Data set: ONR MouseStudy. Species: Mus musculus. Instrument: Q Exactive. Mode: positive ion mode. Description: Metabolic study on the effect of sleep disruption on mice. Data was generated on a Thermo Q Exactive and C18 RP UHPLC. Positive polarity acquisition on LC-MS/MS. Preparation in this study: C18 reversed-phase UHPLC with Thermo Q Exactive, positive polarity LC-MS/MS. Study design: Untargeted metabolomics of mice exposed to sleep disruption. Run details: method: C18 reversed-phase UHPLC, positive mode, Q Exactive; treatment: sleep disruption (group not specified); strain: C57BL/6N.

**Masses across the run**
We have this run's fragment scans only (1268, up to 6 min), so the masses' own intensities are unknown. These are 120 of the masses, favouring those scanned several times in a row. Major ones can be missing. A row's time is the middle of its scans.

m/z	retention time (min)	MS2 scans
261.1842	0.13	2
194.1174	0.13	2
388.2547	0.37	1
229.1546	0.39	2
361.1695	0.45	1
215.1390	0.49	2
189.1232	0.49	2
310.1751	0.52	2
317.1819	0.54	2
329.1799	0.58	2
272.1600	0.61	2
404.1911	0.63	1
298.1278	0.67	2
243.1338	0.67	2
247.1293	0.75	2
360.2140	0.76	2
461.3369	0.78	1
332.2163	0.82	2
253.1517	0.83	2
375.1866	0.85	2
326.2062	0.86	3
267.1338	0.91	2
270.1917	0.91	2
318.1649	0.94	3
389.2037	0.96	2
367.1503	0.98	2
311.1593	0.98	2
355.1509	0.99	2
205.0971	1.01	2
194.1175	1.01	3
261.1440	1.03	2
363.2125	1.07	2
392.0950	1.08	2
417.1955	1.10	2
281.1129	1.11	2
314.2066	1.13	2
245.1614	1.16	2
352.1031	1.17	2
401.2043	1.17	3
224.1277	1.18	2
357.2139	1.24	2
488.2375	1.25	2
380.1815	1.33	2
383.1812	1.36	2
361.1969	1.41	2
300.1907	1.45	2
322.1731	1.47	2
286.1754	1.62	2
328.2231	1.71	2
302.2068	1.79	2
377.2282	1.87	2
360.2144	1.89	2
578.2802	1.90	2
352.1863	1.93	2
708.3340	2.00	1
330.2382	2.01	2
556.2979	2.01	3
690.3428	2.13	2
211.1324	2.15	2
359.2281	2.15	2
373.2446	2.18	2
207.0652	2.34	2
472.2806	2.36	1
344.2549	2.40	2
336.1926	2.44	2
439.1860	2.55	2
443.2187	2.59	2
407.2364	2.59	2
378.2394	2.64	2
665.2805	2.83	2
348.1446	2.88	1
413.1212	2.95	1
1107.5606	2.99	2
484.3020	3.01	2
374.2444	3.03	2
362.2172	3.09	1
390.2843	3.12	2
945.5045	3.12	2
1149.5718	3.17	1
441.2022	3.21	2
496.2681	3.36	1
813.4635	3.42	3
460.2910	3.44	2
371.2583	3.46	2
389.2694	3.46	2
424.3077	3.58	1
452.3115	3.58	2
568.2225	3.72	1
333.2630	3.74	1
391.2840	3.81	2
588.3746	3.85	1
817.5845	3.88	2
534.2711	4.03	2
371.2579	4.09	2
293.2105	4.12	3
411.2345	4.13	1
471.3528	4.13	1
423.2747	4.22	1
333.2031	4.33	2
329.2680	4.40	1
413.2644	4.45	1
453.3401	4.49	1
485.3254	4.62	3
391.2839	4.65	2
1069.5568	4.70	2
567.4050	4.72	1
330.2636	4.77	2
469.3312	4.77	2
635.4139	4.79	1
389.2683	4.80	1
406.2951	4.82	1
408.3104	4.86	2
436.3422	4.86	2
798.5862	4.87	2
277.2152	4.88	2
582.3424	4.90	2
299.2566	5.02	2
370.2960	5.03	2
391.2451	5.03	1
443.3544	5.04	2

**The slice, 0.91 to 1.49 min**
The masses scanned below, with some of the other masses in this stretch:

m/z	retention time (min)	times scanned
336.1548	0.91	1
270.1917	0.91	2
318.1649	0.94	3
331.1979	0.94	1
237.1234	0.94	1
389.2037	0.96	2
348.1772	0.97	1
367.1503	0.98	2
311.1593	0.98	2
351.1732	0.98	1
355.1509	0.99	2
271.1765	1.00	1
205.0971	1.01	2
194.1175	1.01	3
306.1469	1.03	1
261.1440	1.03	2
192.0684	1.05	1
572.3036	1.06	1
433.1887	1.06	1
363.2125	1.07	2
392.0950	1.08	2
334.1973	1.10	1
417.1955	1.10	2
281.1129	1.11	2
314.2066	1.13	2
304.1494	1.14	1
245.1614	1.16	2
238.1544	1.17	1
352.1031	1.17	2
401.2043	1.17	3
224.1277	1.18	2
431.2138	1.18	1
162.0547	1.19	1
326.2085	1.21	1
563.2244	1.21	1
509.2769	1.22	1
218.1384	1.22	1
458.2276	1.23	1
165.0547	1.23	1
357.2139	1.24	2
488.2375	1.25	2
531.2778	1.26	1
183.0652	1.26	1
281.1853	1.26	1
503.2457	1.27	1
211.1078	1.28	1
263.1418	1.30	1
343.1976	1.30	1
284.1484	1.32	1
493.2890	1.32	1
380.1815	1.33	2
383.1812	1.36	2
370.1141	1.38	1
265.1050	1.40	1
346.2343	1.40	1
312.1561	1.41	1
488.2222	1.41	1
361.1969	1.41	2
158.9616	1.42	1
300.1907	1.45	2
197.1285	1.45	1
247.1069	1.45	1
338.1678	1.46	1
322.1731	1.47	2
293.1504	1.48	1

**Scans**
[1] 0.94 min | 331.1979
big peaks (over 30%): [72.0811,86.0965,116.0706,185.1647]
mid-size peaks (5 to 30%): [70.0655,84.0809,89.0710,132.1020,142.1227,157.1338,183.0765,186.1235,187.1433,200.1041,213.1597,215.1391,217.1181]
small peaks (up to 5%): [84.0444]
C14H27N4O5+; most likely C14H26N4O5 as [M+H]+. No structure assigned. Estimated probability 0.91.
Peaks: 217.1181: C9H17N2O4+ | 215.1391: C10H19N2O3+ | 213.1597: C11H21N2O2+ | 187.1433: C9H19N2O2+ | 186.1235: C8H16N3O2+ | 185.1647: C10H21N2O+ | 183.0765: C8H11N2O3+ | 157.1338: C8H17N2O+ | 142.1227: C8H16NO+ | 132.1020: C6H14NO2+ | 116.0706: C5H10NO2+ | 89.0710: C3H9N2O+ | 86.0965: C5H12N+ | 84.0809: C5H10N+ | 84.0444: C4H6NO+ | 72.0811: C4H10N+ | 70.0655: C4H8N+
Ranked candidates for C14H26N4O5 [M+H]+: 6% Gln-Ala-Ile, CCC(C)C(NC(=O)C(C)NC(=O)C(N)CCC(N)=O)C(=O)O | 5% Gln-Ala-Leu, CC(C)CC(NC(=O)C(C)NC(=O)C(N)CCC(N)=O)C(=O)O | 89% other

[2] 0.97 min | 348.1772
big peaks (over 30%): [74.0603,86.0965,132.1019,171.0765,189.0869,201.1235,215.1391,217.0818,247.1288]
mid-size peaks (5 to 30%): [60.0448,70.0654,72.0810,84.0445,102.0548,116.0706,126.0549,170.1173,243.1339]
C14H26N3O7+; most likely C14H25N3O7 as [M+H]+. No structure assigned. Estimated probability 0.95.
Peaks: 247.1288: C10H19N2O5+ | 243.1339: C11H19N2O4+ | 217.0818: C8H13N2O5+ | 215.1391: C10H19N2O3+ | 201.1235: C9H17N2O3+ | 189.0869: C7H13N2O4+ | 171.0765: C7H11N2O3+ | 170.1173: C9H16NO2+ | 132.1019: C6H14NO2+ | 126.0549: C6H8NO2+ | 116.0706: C5H10NO2+ | 102.0548: C4H8NO2+ | 86.0965: C5H12N+ | 84.0445: C4H6NO+ | 74.0603: C3H8NO+ | 72.0810: C4H10N+ | 70.0654: C4H8N+ | 60.0448: C2H6NO+

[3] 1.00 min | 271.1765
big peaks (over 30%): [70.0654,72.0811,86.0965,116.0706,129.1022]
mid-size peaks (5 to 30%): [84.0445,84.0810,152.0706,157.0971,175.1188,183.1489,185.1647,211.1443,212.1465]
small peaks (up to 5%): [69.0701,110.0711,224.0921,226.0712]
C12H23N4O3+; most likely C12H22N4O3 as [M+H]+. No structure assigned. Estimated probability 0.80. Likely class: Carboxylic acids and derivatives.
Peaks: 211.1443: C11H19N2O2+ (loss of CH4N2O) | 185.1647: C10H21N2O+ (loss of C2H2N2O2) | 183.1489: C10H19N2O+ (loss of C2H4N2O2) | 175.1188: C6H15N4O2+ (loss of C6H8O) | 157.0971: C7H13N2O2+ | 152.0706: C8H10NO2+ | 129.1022: C6H13N2O+ | 116.0706: C5H10NO2+ | 110.0711: C5H8N3+ | 86.0965: C5H12N+ | 84.0810: C5H10N+ | 84.0445: C4H6NO+ | 72.0811: C4H10N+ | 70.0654: C4H8N+ | 69.0701: C5H9+

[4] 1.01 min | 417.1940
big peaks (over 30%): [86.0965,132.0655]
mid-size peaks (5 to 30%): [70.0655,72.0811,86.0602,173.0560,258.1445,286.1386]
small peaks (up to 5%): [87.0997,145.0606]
C17H29N4O8+; most likely C17H28N4O8 as [M+H]+. No structure assigned. Estimated probability 0.98.
Peaks: 286.1386: C12H20N3O5+ | 258.1445: C11H20N3O4+ | 173.0560: C6H9N2O4+ | 145.0606: C5H9N2O3+ | 132.0655: C5H10NO3+ | 86.0965: C5H12N+ | 86.0602: C4H8NO+ | 72.0811: C4H10N+ | 70.0655: C4H8N+
Ranked candidates for C17H28N4O8 [M+H]+: 15% CCC(C)C(NC(=O)C(CC(=O)O)NC(=O)CN)C(=O)N1CC(O)CC1C(=O)O (in silico) | 4% CC(C)CC(NC(=O)C(CC(=O)O)NC(=O)CN)C(=O)N1CC(O)CC1C(=O)O (in silico) | 81% other

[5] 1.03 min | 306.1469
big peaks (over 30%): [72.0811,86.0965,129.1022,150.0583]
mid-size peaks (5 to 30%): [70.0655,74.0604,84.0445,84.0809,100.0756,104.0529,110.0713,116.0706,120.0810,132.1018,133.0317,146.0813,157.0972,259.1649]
C12H24N3O4S+; most likely C12H23N3O4S as [M+H]+. No structure assigned. Estimated probability 0.98. Likely class: Carboxylic acids and derivatives.
Peaks: 259.1649: C12H23N2O4+ (loss of HNS) | 157.0972: C7H13N2O2+ | 150.0583: C5H12NO2S+ | 146.0813: C6H12NO3+ | 133.0317: C5H9O2S+ | 132.1018: C6H14NO2+ | 129.1022: C6H13N2O+ | 120.0810: C8H10N+ | 116.0706: C5H10NO2+ | 110.0713: C5H8N3+ | 104.0529: C4H10NS+ | 100.0756: C5H10NO+ | 86.0965: C5H12N+ | 84.0809: C5H10N+ | 84.0445: C4H6NO+ | 74.0604: C3H8NO+ | 72.0811: C4H10N+ | 70.0655: C4H8N+

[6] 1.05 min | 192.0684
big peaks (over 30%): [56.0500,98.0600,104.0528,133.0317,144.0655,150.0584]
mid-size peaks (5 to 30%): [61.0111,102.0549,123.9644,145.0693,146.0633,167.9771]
Level 2: N-acetyl-dl-methionine | C7H13NO3S | [M+H]+ | C(CSC)C(NC(C)=O)C(=O)O The isomer CCCC(=O)NC(CS)C(=O)O fits about as well.
Peaks: 150.0584: C5H12NO2S+ (loss of C2H2O) | 146.0633: C6H12NOS+ (loss of CH2O2) | 144.0655: C6H10NO3+ (loss of CH4S) | 133.0317: C5H9O2S+ (loss of C2H5NO) | 104.0528: C4H10NS+ (loss of C3H4O3) | 102.0549: C4H8NO2+ (loss of C3H6OS) | 98.0600: C5H8NO+ (loss of C2H6O2S) | 61.0111: C2H5S+ | 56.0500: C3H6N+

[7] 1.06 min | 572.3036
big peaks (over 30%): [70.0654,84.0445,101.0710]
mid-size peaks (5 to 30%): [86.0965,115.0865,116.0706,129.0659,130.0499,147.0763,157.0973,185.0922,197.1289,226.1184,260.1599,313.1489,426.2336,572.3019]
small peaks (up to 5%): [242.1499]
C24H42N7O9+; most likely C24H41N7O9 as [M+H]+. No structure assigned. Estimated probability 0.96. Likely class: Polypeptides.
Peaks: 572.3019: C24H42N7O9+ (precursor) | 426.2336: C19H32N5O6+ | 260.1599: C11H22N3O4+ | 242.1499: C11H20N3O3+ | 226.1184: C10H16N3O3+ | 197.1289: C10H17N2O2+ | 185.0922: C8H13N2O3+ | 157.0973: C7H13N2O2+ | 147.0763: C5H11N2O3+ | 130.0499: C5H8NO3+ | 129.0659: C5H9N2O2+ | 116.0706: C5H10NO2+ | 115.0865: C5H11N2O+ | 101.0710: C4H9N2O+ | 86.0965: C5H12N+ | 84.0445: C4H6NO+ | 70.0654: C4H8N+

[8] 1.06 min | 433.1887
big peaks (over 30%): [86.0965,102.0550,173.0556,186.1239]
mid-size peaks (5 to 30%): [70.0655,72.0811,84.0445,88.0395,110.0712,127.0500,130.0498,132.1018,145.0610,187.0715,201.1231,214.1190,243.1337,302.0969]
C17H29N4O9+; most likely C17H28N4O9 as [M+H]+. No structure assigned. Estimated probability 0.97. Likely class: Polypeptides.
Peaks: 302.0969: C11H16N3O7+ | 243.1337: C11H19N2O4+ | 214.1190: C9H16N3O3+ | 201.1231: C9H17N2O3+ | 187.0715: C7H11N2O4+ | 186.1239: C8H16N3O2+ | 173.0556: C6H9N2O4+ | 145.0610: C5H9N2O3+ | 132.1018: C6H14NO2+ | 130.0498: C5H8NO3+ | 127.0500: C5H7N2O2+ | 110.0712: C5H8N3+ | 102.0550: C4H8NO2+ | 88.0395: C3H6NO2+ | 86.0965: C5H12N+ | 84.0445: C4H6NO+ | 72.0811: C4H10N+ | 70.0655: C4H8N+

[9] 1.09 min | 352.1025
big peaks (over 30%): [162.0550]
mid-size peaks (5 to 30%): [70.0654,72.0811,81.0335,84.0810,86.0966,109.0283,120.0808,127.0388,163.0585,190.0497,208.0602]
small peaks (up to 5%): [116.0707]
Ion formula C16H18NO8+; adduct and structure open. Estimated probability 0.99.
Peaks: 208.0602: C10H10NO4+ | 190.0497: C10H8NO3+ | 162.0550: C9H8NO2+ | 127.0388: C6H7O3+ | 120.0808: C8H10N+ | 116.0707: C5H10NO2+ | 109.0283: C6H5O2+ | 86.0966: C5H12N+ | 84.0810: C5H10N+ | 81.0335: C5H5O+ | 72.0811: C4H10N+ | 70.0654: C4H8N+

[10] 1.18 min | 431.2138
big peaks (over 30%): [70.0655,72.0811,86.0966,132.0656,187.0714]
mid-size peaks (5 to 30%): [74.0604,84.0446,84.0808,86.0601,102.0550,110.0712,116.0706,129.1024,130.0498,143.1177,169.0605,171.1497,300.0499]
C18H31N4O8+; most likely C18H30N4O8 as [M+H]+. No structure assigned. Estimated probability 0.95.
Peaks: 187.0714: C7H11N2O4+ | 171.1497: C9H19N2O+ | 169.0605: C7H9N2O3+ | 143.1177: C7H15N2O+ | 132.0656: C5H10NO3+ | 130.0498: C5H8NO3+ | 129.1024: C6H13N2O+ | 116.0706: C5H10NO2+ | 110.0712: C5H8N3+ | 102.0550: C4H8NO2+ | 86.0966: C5H12N+ | 86.0601: C4H8NO+ | 84.0808: C5H10N+ | 84.0446: C4H6NO+ | 74.0604: C3H8NO+ | 72.0811: C4H10N+ | 70.0655: C4H8N+

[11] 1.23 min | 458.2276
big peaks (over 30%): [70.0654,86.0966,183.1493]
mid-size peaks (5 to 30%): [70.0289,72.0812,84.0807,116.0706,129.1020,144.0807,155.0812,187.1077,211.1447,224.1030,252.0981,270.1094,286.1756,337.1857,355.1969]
C19H32N5O8+; most likely C19H31N5O8 as [M+H]+. No structure assigned. Estimated probability 0.96. Likely class: Polypeptides.
Peaks: 355.1969: C16H27N4O5+ | 286.1756: C13H24N3O4+ | 270.1094: C11H16N3O5+ | 252.0981: C11H14N3O4+ | 224.1030: C10H14N3O3+ | 211.1447: C11H19N2O2+ | 187.1077: C8H15N2O3+ | 183.1493: C10H19N2O+ | 155.0812: C7H11N2O2+ | 144.0807: C10H10N+ | 129.1020: C6H13N2O+ | 116.0706: C5H10NO2+ | 86.0966: C5H12N+ | 84.0807: C5H10N+ | 72.0812: C4H10N+ | 70.0654: C4H8N+ | 70.0289: C3H4NO+

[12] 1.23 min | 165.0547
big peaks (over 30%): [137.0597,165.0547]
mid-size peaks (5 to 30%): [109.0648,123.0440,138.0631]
Ion formula C9H9O3+; adduct and structure open. Estimated probability 1.00.
Peaks: 165.0547: C9H9O3+ (precursor) | 137.0597: C8H9O2+ (loss of CO) | 123.0440: C7H7O2+ (loss of C2H2O) | 109.0648: C7H9O+ (loss of C2O2)

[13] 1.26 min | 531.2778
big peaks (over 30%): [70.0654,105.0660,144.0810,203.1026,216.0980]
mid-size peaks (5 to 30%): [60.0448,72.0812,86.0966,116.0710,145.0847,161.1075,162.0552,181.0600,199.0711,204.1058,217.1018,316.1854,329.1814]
C22H39N6O9+; most likely C22H38N6O9 as [M+H]+. No structure assigned. Estimated probability 0.91.
Peaks: 216.0980: C8H14N3O4+ | 203.1026: C8H15N2O4+ | 199.0711: C8H11N2O4+ | 181.0600: C8H9N2O3+ | 162.0552: C9H8NO2+ | 161.1075: C10H13N2+ | 144.0810: C10H10N+ | 116.0710: C5H10NO2+ | 105.0660: C3H9N2O2+ | 86.0966: C5H12N+ | 72.0812: C4H10N+ | 70.0654: C4H8N+ | 60.0448: C2H6NO+

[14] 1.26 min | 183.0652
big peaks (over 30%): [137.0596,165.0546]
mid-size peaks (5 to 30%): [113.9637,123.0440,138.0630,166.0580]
[M+H]+ of C9H10O4; best candidate, uncertain: 3,5-Dihydroxyphenylpropionoic acid, O=C(O)CCc1cc(O)cc(O)c1. Estimated probability 0.62.
Peaks: 165.0546: C9H9O3+ (loss of H2O) | 137.0596: C8H9O2+ (loss of CH2O2) | 123.0440: C7H7O2+ (loss of C2H4O2)
Ranked candidates for C9H10O4 [M+H]+: 62% 3,5-Dihydroxyphenylpropionoic acid, O=C(O)CCc1cc(O)cc(O)c1 | 38% other

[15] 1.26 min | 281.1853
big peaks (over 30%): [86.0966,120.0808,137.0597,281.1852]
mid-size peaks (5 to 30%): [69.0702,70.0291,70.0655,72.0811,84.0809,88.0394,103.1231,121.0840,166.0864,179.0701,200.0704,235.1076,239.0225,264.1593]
C15H25N2O3+; most likely C15H24N2O3 as [M+H]+. No structure assigned. Estimated probability 0.94.
Peaks: 281.1852: C15H25N2O3+ (precursor) | 264.1593: C15H22NO3+ (loss of NH3) | 179.0701: C10H11O3+ | 166.0864: C9H12NO2+ | 137.0597: C8H9O2+ | 120.0808: C8H10N+ | 103.1231: C5H15N2+ | 88.0394: C3H6NO2+ | 86.0966: C5H12N+ | 84.0809: C5H10N+ | 72.0811: C4H10N+ | 70.0655: C4H8N+ | 70.0291: C3H4NO+ | 69.0702: C5H9+
Ranked candidates for C15H24N2O3 [M+H]+: 19% COc1cc(CCC(=O)NCCCCCN)ccc1O (in silico) | 81% other

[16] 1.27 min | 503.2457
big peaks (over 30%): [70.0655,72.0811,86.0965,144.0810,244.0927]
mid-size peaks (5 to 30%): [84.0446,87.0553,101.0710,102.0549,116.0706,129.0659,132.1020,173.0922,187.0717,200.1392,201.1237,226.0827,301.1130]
C20H35N6O9+; most likely C20H34N6O9 as [M+H]+. No structure assigned. Estimated probability 0.91.
Peaks: 301.1130: C11H17N4O6+ | 244.0927: C9H14N3O5+ | 226.0827: C9H12N3O4+ | 201.1237: C9H17N2O3+ | 200.1392: C9H18N3O2+ | 173.0922: C7H13N2O3+ | 144.0810: C10H10N+ | 132.1020: C6H14NO2+ | 129.0659: C5H9N2O2+ | 116.0706: C5H10NO2+ | 102.0549: C4H8NO2+ | 101.0710: C4H9N2O+ | 87.0553: C3H7N2O+ | 86.0965: C5H12N+ | 84.0446: C4H6NO+ | 72.0811: C4H10N+ | 70.0655: C4H8N+

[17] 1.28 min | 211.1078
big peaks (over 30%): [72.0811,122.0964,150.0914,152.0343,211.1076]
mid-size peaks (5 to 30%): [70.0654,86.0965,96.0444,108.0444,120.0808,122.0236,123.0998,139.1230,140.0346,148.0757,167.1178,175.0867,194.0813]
C10H15N2O3+; most likely C10H14N2O3 as [M+H]+. No structure assigned. Estimated probability 0.91.
Peaks: 211.1076: C10H15N2O3+ (precursor) | 194.0813: C10H12NO3+ (loss of NH3) | 175.0867: C10H11N2O+ (loss of 2 H2O) | 167.1178: C9H15N2O+ (loss of CO2) | 152.0343: C7H6NO3+ (loss of C3H9N) | 150.0914: C9H12NO+ (loss of CH3NO2) | 148.0757: C9H10NO+ (loss of CH5NO2) | 140.0346: C6H6NO3+ (loss of C4H9N) | 139.1230: C8H15N2+ (loss of C2O3) | 122.0964: C8H12N+ (loss of C2H3NO3) | 122.0236: C6H4NO2+ (loss of C4H11NO) | 120.0808: C8H10N+ (loss of C2H5NO3) | 108.0444: C6H6NO+ | 96.0444: C5H6NO+ | 86.0965: C5H12N+ | 72.0811: C4H10N+ | 70.0654: C4H8N+
Ranked candidates for C10H14N2O3 [M+H]+: 12% NCCCCn1c(C=O)ccc1C(=O)O (in silico) | 88% other

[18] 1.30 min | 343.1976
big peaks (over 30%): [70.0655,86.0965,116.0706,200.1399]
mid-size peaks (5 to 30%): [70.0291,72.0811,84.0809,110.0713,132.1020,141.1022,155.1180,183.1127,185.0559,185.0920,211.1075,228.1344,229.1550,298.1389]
C15H27N4O5+; most likely C15H26N4O5 as [M+H]+. No structure assigned. Estimated probability 0.97. Likely class: Carboxylic acids and derivatives.
Peaks: 298.1389: C13H20N3O5+ (loss of C2H7N) | 229.1550: C11H21N2O3+ | 228.1344: C10H18N3O3+ | 211.1075: C10H15N2O3+ | 200.1399: C9H18N3O2+ | 185.0920: C8H13N2O3+ | 185.0559: C7H9N2O4+ | 183.1127: C9H15N2O2+ | 155.1180: C8H15N2O+ | 141.1022: C7H13N2O+ | 132.1020: C6H14NO2+ | 116.0706: C5H10NO2+ | 110.0713: C5H8N3+ | 86.0965: C5H12N+ | 84.0809: C5H10N+ | 72.0811: C4H10N+ | 70.0655: C4H8N+ | 70.0291: C3H4NO+
Ranked candidates for C15H26N4O5 [M+H]+: 12% Asn-Ile-Pro, CCC(C)C(NC(=O)C(N)CC(N)=O)C(=O)N1CCCC1C(=O)O | 6% Asn-Leu-Pro, CC(C)CC(NC(=O)C(N)CC(N)=O)C(=O)N1CCCC1C(=O)O | 82% other

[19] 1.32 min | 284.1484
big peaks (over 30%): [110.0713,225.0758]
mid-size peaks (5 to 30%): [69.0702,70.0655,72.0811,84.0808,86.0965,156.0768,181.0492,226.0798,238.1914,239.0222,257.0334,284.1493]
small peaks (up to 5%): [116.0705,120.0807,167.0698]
C14H22NO5+; most likely C14H22NO5 as [M]+. No structure assigned. Estimated probability 0.92.
Peaks: 284.1493: C14H22NO5+ (precursor) | 225.0758: C11H13O5+ (loss of C3H9N) | 181.0492: C9H9O4+ | 167.0698: C9H11O3+ | 120.0807: C8H10N+ | 116.0705: C5H10NO2+ | 86.0965: C5H12N+ | 84.0808: C5H10N+ | 72.0811: C4H10N+ | 70.0655: C4H8N+ | 69.0702: C5H9+
Ranked candidates for C14H22NO5 [M]+: 21% COc1cc(C(=O)OCC[N+](C)(C)C)cc(OC)c1O (in silico) | 79% other

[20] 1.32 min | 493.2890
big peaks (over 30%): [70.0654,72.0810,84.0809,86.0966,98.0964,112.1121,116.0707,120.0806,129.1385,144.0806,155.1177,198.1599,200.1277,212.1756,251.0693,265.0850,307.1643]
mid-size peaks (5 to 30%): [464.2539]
By mass alone: 144.0806 C10H10N+, 129.1385 C7H17N2+, 120.0806 C8H10N+, 116.0707 C5H10NO2+, 112.1121 C7H14N+, 98.0964 C6H12N+, 86.0966 C5H12N+, 84.0809 C5H10N+, 72.0810 C4H10N+, 70.0654 C4H8N+. Possible markers: 120.0806 (phenylalanine immonium), 86.0966 (leucine or isoleucine immonium), 84.0809 (lysine or pipecolate immonium).

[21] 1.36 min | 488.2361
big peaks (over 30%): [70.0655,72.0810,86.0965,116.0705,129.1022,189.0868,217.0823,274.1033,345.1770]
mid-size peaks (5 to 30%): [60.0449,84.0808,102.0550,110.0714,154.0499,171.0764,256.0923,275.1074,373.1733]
C20H34N5O9+; most likely C20H33N5O9 as [M+H]+. No structure assigned. Estimated probability 0.99.
Peaks: 345.1770: C14H25N4O6+ | 274.1033: C10H16N3O6+ | 256.0923: C10H14N3O5+ | 217.0823: C8H13N2O5+ | 189.0868: C7H13N2O4+ | 171.0764: C7H11N2O3+ | 154.0499: C7H8NO3+ | 129.1022: C6H13N2O+ | 116.0705: C5H10NO2+ | 110.0714: C5H8N3+ | 102.0550: C4H8NO2+ | 86.0965: C5H12N+ | 84.0808: C5H10N+ | 72.0810: C4H10N+ | 70.0655: C4H8N+ | 60.0449: C2H6NO+
Ranked candidates for C20H33N5O9 [M+H]+: 15% CC(C)C(NC(=O)CNC(=O)C(CCC(=O)O)NC(=O)C(N)CO)C(=O)N1CCCC1C(=O)O (in silico) | 85% other

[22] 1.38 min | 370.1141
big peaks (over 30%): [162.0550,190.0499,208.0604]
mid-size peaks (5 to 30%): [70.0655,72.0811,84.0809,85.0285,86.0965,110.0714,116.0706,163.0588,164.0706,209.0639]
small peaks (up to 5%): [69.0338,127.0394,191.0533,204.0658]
C16H20NO9+; most likely C16H19NO9 as [M+H]+. No structure assigned. Estimated probability 0.97.
Peaks: 208.0604: C10H10NO4+ | 204.0658: C11H10NO3+ | 190.0499: C10H8NO3+ | 164.0706: C9H10NO2+ | 162.0550: C9H8NO2+ | 127.0394: C6H7O3+ | 116.0706: C5H10NO2+ | 86.0965: C5H12N+ | 85.0285: C4H5O2+ | 84.0809: C5H10N+ | 72.0811: C4H10N+ | 70.0655: C4H8N+ | 69.0338: C4H5O+

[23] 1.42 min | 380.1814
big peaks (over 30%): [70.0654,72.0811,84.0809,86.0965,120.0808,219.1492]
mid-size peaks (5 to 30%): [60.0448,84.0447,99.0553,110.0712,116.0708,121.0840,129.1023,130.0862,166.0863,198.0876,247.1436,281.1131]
Tentatively Val-Phe-Asp, CC(C)C(N)C(=O)NC(Cc1ccccc1)C(=O)NC(CC(=O)O)C(=O)O or a related isomer (C18H25N3O6, [M+H]+). Estimated probability 0.59. Likely class: Polypeptides.
Peaks: 281.1131: C13H17N2O5+ (loss of C5H9NO) | 247.1436: C14H19N2O2+ | 219.1492: C13H19N2O+ | 198.0876: C8H12N3O3+ | 166.0863: C9H12NO2+ | 130.0862: C6H12NO2+ | 129.1023: C6H13N2O+ | 120.0808: C8H10N+ | 116.0708: C5H10NO2+ | 110.0712: C5H8N3+ | 99.0553: C4H7N2O+ | 86.0965: C5H12N+ | 84.0809: C5H10N+ | 84.0447: C4H6NO+ | 72.0811: C4H10N+ | 70.0654: C4H8N+ | 60.0448: C2H6NO+

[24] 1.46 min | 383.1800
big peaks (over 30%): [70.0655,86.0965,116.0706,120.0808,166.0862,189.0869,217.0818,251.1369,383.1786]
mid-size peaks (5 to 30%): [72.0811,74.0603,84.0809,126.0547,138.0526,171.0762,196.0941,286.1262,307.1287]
Best ion formula, uncertain: C16H28N2NaO7+. This ion alone may not settle the call. Estimated probability 0.57.
Peaks: 383.1786: C16H28N2NaO7+ (precursor) | 286.1262: C11H21NNaO6+ (loss of C5H7NO) | 251.1369: C11H20N2NaO3+ | 217.0818: C8H13N2O5+ | 196.0941: C8H15NNaO3+ | 189.0869: C7H13N2O4+ | 171.0762: C7H11N2O3+ | 166.0862: C9H12NO2+ | 138.0526: C5H9NNaO2+ | 126.0547: C6H8NO2+ | 120.0808: C8H10N+ | 116.0706: C5H10NO2+ | 86.0965: C5H12N+ | 84.0809: C5H10N+ | 74.0603: C3H8NO+ | 72.0811: C4H10N+ | 70.0655: C4H8N+

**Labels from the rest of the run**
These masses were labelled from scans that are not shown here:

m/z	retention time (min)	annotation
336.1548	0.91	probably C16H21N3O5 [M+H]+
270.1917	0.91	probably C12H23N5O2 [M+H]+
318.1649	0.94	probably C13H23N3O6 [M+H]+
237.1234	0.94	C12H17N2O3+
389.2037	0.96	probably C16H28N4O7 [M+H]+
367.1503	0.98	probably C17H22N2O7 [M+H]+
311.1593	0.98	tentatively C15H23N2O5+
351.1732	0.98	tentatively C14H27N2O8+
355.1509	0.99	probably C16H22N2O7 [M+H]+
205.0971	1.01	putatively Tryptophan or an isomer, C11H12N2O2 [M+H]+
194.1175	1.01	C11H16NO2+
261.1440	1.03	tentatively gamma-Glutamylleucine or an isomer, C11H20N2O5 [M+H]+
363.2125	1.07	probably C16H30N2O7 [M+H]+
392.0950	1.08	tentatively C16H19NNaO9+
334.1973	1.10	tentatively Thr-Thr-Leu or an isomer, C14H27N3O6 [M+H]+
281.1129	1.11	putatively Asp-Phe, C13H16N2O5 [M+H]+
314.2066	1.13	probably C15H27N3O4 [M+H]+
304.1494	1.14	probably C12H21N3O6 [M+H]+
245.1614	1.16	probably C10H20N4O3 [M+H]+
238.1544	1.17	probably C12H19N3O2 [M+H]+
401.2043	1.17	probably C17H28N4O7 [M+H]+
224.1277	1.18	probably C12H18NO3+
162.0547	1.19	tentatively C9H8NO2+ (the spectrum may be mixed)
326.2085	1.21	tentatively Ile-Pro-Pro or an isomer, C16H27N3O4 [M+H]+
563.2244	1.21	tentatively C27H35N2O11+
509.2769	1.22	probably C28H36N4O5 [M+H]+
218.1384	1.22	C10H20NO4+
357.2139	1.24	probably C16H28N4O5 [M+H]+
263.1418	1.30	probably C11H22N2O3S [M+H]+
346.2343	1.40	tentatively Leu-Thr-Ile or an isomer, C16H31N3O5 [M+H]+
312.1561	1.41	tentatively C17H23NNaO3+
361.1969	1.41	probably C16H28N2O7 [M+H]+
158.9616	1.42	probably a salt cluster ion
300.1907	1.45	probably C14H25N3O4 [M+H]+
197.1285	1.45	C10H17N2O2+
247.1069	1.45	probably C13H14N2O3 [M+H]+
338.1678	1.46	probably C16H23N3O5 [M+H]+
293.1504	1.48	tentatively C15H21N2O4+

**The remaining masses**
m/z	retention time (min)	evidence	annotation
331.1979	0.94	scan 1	probably C14H26N4O5 [M+H]+
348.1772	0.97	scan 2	probably C14H25N3O7 [M+H]+
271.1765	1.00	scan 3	probably C12H22N4O3 [M+H]+
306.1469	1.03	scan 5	probably C12H23N3O4S [M+H]+
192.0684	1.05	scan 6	putatively N-acetyl-dl-methionine or an isomer, C7H13NO3S [M+H]+
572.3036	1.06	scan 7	probably C24H41N7O9 [M+H]+
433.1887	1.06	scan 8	probably C17H28N4O9 [M+H]+
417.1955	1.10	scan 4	probably C17H28N4O8 [M+H]+
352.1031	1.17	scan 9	C16H18NO8+
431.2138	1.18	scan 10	probably C18H30N4O8 [M+H]+
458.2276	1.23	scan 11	probably C19H31N5O8 [M+H]+
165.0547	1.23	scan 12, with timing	probably [M+H-H2O]+ of the molecule that gives 183.0652 (tentatively 3,5-Dihydroxyphenylpropionoic acid)
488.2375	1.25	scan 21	probably C20H33N5O9 [M+H]+
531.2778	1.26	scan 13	probably C22H38N6O9 [M+H]+
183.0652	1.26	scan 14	tentatively 3,5-Dihydroxyphenylpropionoic acid, C9H10O4 [M+H]+
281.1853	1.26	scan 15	probably C15H24N2O3 [M+H]+
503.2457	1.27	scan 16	probably C20H34N6O9 [M+H]+
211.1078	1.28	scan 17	probably C10H14N2O3 [M+H]+
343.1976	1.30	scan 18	probably C15H26N4O5 [M+H]+
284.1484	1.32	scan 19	probably C14H22NO5 [M]+
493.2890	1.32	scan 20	unknown
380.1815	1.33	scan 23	tentatively Val-Phe-Asp or an isomer, C18H25N3O6 [M+H]+
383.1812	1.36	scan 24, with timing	probably [M+Na]+ of the molecule that gives 361.1969 (C16H28N2O7)
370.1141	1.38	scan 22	probably C16H19NO9 [M+H]+
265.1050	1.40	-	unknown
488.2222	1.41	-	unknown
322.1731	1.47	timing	probably [M+Na]+ of the molecule that gives 300.1907 (C14H25N3O4)

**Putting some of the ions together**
- At 1.26 min, 2 masses probably come from one molecule, tentatively 3,5-Dihydroxyphenylpropionoic acid (C9H10O4): 183.0652 [M+H]+ and 165.0547 [M+H-H2O]+.
- At 1.41 min, 2 masses probably come from one molecule, C16H28N2O7: 361.1969 [M+H]+ and 383.1812 [M+Na]+.
- At 1.45 min, 2 masses probably come from one molecule, C14H25N3O4: 300.1907 [M+H]+ and 322.1731 [M+Na]+.